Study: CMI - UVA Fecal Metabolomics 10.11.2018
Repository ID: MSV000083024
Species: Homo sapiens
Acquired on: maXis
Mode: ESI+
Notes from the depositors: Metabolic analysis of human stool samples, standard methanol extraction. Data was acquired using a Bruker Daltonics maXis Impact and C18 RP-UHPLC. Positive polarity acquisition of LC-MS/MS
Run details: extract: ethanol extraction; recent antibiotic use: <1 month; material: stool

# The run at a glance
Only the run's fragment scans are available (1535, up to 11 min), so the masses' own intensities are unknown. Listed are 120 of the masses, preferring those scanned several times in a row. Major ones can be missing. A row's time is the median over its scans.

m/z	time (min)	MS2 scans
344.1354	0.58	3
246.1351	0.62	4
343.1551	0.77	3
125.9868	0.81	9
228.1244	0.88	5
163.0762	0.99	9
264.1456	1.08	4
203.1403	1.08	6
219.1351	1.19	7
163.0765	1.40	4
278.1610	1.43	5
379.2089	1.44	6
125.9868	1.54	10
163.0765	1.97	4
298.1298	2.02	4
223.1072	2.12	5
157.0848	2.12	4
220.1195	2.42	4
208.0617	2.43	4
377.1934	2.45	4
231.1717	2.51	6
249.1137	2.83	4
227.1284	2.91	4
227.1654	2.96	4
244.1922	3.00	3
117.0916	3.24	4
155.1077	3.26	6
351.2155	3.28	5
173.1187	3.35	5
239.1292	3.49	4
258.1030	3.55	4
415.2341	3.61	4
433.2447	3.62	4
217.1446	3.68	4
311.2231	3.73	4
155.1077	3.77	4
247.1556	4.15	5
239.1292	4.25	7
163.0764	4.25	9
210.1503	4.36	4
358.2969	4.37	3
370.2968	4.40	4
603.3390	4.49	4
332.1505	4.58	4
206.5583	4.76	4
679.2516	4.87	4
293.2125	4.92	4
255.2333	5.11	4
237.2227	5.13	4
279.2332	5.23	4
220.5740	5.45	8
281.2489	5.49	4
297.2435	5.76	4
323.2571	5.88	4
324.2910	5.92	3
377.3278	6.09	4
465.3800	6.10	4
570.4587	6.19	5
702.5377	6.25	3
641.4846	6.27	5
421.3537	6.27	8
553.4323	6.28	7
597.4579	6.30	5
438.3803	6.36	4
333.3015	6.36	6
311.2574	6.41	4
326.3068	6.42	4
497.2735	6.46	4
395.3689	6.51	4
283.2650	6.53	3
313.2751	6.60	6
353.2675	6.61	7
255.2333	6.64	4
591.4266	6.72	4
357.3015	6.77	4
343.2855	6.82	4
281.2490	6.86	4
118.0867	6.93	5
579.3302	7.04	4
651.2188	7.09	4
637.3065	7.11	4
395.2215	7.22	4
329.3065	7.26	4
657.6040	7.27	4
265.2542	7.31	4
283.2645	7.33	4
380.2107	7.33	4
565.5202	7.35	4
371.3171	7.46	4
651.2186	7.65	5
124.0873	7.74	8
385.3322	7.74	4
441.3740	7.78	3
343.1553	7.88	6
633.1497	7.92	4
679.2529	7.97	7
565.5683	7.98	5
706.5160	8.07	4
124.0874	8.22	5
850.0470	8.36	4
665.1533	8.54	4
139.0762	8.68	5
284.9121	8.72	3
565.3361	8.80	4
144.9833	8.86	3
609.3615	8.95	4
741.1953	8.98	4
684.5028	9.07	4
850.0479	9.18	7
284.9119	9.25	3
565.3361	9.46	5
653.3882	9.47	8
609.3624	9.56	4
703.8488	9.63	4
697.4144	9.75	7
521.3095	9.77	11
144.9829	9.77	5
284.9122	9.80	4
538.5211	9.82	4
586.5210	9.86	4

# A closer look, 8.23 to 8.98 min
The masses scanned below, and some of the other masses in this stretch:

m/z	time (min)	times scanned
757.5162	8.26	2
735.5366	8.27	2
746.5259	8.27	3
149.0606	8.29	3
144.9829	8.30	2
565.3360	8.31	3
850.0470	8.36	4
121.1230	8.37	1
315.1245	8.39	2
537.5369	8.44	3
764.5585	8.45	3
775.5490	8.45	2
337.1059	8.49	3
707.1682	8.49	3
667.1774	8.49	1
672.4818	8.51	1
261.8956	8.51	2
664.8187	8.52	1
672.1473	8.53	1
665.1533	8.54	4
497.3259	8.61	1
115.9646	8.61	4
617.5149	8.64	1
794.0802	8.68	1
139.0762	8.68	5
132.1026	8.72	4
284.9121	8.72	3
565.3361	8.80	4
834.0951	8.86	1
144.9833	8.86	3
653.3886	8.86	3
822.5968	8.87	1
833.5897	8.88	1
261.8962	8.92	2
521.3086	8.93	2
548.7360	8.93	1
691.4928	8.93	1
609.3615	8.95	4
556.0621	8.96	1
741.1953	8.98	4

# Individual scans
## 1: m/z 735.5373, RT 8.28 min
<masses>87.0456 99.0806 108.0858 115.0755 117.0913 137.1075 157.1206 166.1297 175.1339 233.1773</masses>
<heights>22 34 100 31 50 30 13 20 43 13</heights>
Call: Fragments with one fitting formula: 137.1075 C8H13N2+, 117.0913 C6H13O2+, 115.0755 C6H11O2+, 99.0806 C6H11O+. No formula scored well. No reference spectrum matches.

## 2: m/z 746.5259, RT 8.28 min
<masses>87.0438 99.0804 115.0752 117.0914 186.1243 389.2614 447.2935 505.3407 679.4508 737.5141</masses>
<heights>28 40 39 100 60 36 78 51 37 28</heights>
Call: Fragments with one fitting formula: 117.0914 C6H13O2+, 87.0438 C4H7O2+. No formula scored well. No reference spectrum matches.

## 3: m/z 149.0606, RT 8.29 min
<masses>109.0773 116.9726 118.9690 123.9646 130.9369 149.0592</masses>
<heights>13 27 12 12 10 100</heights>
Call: Tentative composition C9H9O2+.

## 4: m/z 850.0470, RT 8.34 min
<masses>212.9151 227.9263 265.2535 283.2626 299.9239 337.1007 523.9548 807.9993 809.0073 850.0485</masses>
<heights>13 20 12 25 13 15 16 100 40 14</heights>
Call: Precursor loses C3H6 to 807.9993. No formula scored well. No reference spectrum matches.

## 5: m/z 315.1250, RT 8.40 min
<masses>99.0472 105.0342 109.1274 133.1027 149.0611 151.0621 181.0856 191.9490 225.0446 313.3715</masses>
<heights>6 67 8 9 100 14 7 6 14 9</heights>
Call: [M+H]+ of C18H18O5; best candidate, uncertain: Diethylene glycol dibenzoate, O=C(OCCOCCOC(=O)c1ccccc1)c1ccccc1. A better scan would help confirm this.
Structure candidates for C18H18O5 [M+H]+, most likely first: Diethylene glycol dibenzoate, O=C(OCCOCCOC(=O)c1ccccc1)c1ccccc1 66%; 2-[2-(2-benzoyloxyethoxy)ethyl]benzoic acid, O=C(OCCOCCc1ccccc1C(=O)O)c1ccccc1 5%; something else 29%

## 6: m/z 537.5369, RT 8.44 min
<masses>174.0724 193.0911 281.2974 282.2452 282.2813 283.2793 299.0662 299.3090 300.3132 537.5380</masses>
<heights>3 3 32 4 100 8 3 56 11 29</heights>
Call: Ion formula C34H69N2O2+; adduct and structure open. A better scan would help confirm this.

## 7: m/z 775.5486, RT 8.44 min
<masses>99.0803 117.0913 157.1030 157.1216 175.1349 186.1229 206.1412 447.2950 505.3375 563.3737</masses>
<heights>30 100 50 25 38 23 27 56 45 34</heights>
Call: Fragments with one fitting formula: 117.0913 C6H13O2+. No formula scored well. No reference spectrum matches.

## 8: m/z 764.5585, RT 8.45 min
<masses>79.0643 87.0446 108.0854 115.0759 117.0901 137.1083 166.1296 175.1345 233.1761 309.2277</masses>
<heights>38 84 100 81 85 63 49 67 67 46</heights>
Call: Tentative composition C44H79NO7P+. A better scan would help confirm this.

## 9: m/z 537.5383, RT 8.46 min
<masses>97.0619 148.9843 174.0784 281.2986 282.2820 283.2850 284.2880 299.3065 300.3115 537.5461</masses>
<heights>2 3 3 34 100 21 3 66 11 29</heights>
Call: Tentative composition C34H69N2O2+. A better scan would help confirm this. Some main peaks are unassigned, so the spectrum may be mixed.

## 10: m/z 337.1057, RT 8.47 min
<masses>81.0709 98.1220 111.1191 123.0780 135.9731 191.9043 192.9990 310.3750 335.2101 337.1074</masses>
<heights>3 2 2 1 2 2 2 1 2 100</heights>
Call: Tentative composition C18H18NaO5+. A better scan would help confirm this.

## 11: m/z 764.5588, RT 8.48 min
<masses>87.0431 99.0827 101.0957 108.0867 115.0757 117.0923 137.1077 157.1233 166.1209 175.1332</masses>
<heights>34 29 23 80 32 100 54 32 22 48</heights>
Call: Tentative composition C44H79NO7P+. A better scan would help confirm this.

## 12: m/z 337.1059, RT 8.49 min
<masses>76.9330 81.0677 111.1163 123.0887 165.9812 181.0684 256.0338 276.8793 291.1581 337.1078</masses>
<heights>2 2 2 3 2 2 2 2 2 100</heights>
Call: Tentative composition C18H18NaO5+. A better scan would help confirm this.

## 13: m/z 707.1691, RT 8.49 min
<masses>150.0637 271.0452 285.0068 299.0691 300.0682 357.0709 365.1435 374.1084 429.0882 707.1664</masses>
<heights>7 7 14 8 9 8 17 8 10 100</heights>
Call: No formula scored well. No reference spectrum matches.

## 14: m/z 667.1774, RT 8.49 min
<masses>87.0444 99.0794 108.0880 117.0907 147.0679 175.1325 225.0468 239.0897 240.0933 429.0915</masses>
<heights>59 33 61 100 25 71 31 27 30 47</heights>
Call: Likely siloxane background ion. A better scan would help confirm this.

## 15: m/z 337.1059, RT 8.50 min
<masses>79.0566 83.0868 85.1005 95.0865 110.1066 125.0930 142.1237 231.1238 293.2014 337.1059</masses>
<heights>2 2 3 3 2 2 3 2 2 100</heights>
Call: Assigned product ions: 95.0865 C7H11+, 83.0868 C6H11+. Tentative composition C18H18NaO5+.

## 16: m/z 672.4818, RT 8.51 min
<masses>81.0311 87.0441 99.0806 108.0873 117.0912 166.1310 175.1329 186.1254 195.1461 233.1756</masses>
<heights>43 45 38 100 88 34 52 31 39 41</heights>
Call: Fragments with one fitting formula: 117.0912 C6H13O2+, 99.0806 C6H11O+, 87.0441 C4H7O2+. No formula scored well. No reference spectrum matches.

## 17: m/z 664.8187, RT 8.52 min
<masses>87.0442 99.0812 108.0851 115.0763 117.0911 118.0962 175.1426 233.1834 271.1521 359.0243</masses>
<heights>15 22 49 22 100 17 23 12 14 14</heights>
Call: Fragments with one fitting formula: 117.0911 C6H13O2+, 115.0763 C6H11O2+, 99.0812 C6H11O+, 87.0442 C4H7O2+. No formula scored well. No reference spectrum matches.

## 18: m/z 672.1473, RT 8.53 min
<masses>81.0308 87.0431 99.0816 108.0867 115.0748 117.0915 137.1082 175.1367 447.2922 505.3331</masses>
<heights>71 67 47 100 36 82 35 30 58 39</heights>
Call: Fragments with one fitting formula: 137.1082 C8H13N2+, 117.0915 C6H13O2+. No formula scored well. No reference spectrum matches.

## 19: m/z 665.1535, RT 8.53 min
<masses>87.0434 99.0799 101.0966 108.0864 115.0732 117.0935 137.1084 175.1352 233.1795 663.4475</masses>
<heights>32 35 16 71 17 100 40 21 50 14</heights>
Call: Fragments with one fitting formula: 137.1084 C8H13N2+, 101.0966 C6H13O+. No formula scored well. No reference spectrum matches.

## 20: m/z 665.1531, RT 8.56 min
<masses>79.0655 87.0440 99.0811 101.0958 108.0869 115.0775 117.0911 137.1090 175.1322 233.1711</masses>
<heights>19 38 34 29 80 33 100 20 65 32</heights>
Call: Fragments with one fitting formula: 117.0911 C6H13O2+, 99.0811 C6H11O+, 87.0440 C4H7O2+. No formula scored well. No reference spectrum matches.

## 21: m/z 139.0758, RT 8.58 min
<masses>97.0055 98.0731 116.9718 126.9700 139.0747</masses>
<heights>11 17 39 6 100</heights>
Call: Tentative composition C8H11O2+.

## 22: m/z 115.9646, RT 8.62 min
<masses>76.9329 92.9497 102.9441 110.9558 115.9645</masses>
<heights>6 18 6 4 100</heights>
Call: Likely inorganic or metal-containing ion.

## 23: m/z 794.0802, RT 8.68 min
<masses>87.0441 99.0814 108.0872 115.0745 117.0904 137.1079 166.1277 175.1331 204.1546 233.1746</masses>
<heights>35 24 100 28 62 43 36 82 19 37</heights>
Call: Fragments with one fitting formula: 137.1079 C8H13N2+, 99.0814 C6H11O+, 87.0441 C4H7O2+. No formula scored well. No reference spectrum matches.

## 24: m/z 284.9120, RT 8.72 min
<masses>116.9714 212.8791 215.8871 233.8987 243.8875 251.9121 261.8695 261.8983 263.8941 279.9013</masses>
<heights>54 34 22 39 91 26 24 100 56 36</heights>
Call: Likely inorganic or metal-containing ion.

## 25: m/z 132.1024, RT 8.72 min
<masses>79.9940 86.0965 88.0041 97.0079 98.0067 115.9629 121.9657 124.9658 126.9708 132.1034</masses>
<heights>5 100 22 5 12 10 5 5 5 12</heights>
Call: Precursor loses CH2O2 to 86.0965. Tentatively Leucine, CC(C)CC(N)C(=O)O or a related isomer (C6H13NO2, [M+H]+). Likely class: Carboxylic acids and derivatives.

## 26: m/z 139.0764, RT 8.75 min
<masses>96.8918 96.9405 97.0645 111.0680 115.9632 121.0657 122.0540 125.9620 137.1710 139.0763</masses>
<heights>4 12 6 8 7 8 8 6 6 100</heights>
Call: Precursor loses H2O to 121.0657, C2H2O to 97.0645. Ion formula C8H11O2+; adduct and structure open. A better scan would help confirm this.

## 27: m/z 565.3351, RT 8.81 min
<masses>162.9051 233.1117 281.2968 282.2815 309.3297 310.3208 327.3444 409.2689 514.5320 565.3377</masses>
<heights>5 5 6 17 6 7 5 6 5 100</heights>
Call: No formula scored well. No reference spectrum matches.

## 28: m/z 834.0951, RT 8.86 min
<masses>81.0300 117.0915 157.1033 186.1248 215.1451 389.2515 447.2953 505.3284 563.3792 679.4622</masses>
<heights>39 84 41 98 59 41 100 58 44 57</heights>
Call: Fragments with one fitting formula: 117.0915 C6H13O2+. No formula scored well. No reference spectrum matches.

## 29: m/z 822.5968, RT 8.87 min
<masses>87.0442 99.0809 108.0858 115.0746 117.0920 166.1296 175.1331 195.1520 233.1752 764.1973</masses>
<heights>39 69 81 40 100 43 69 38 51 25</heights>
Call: Fragments with one fitting formula: 117.0920 C6H13O2+, 99.0809 C6H11O+, 87.0442 C4H7O2+. No formula scored well. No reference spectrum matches.

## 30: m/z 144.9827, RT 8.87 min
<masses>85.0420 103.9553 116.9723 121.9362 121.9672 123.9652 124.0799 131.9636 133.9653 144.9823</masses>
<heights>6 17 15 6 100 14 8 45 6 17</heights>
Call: Likely inorganic or metal-containing ion.

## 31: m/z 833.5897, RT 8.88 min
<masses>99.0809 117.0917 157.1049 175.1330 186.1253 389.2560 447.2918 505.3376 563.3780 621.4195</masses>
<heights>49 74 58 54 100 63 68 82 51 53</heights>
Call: Fragments with one fitting formula: 117.0917 C6H13O2+, 99.0809 C6H11O+. No formula scored well. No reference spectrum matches.

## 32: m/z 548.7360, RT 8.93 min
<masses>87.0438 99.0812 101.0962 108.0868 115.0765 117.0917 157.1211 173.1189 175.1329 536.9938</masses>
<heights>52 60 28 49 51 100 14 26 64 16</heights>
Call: Fragments with one fitting formula: 117.0917 C6H13O2+, 101.0962 C6H13O+, 99.0812 C6H11O+, 87.0438 C4H7O2+. No formula scored well. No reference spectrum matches.

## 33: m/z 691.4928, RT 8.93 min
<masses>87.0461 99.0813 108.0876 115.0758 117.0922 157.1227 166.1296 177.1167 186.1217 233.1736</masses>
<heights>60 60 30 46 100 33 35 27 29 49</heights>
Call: Tentative composition C42H68NaO6+. Another ion of the same compound would help confirm this. Some main peaks are unassigned, so the spectrum may be mixed.

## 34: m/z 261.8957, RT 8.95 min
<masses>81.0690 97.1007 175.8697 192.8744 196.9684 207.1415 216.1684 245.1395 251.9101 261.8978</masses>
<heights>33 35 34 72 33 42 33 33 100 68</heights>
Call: Likely inorganic or metal-containing ion.

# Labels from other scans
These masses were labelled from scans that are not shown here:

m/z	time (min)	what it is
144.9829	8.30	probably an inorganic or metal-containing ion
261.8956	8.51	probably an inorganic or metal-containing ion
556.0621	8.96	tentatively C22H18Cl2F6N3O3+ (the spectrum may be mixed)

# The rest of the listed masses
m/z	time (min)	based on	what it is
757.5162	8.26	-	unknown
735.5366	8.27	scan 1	unknown
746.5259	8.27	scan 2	unknown
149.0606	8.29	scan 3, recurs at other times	tentatively C9H9O2+ (perhaps background, or a peak's tail)
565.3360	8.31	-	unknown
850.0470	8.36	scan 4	unknown
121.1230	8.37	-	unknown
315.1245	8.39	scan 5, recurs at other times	tentatively Diethylene glycol dibenzoate, C18H18O5 [M+H]+, usually a lab contaminant (perhaps background, or a peak's tail)
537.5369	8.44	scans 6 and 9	probably C34H69N2O2+
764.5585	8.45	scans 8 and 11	tentatively C44H79NO7P+
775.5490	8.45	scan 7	unknown
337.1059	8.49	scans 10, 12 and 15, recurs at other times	tentatively C18H18NaO5+ (perhaps background, or a peak's tail)
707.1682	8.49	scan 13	unknown
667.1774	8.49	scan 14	probably a siloxane background ion
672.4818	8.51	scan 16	unknown
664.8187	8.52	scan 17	unknown
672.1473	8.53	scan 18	unknown
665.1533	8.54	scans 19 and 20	unknown
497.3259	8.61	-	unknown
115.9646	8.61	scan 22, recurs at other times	probably an inorganic or metal-containing ion (perhaps background, or a peak's tail)
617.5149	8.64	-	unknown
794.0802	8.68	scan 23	unknown
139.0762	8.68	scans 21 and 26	tentatively C8H11O2+
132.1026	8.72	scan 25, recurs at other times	tentatively Leucine or an isomer, C6H13NO2 [M+H]+ (perhaps background, or a peak's tail)
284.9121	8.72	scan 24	probably an inorganic or metal-containing ion
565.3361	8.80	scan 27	unknown
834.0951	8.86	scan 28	unknown
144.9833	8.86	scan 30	probably an inorganic or metal-containing ion
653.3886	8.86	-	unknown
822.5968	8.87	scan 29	unknown
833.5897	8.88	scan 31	unknown
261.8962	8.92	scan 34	probably an inorganic or metal-containing ion
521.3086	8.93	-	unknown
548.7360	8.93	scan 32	unknown
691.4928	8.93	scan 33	tentatively C42H68NaO6+ (the spectrum may be mixed)
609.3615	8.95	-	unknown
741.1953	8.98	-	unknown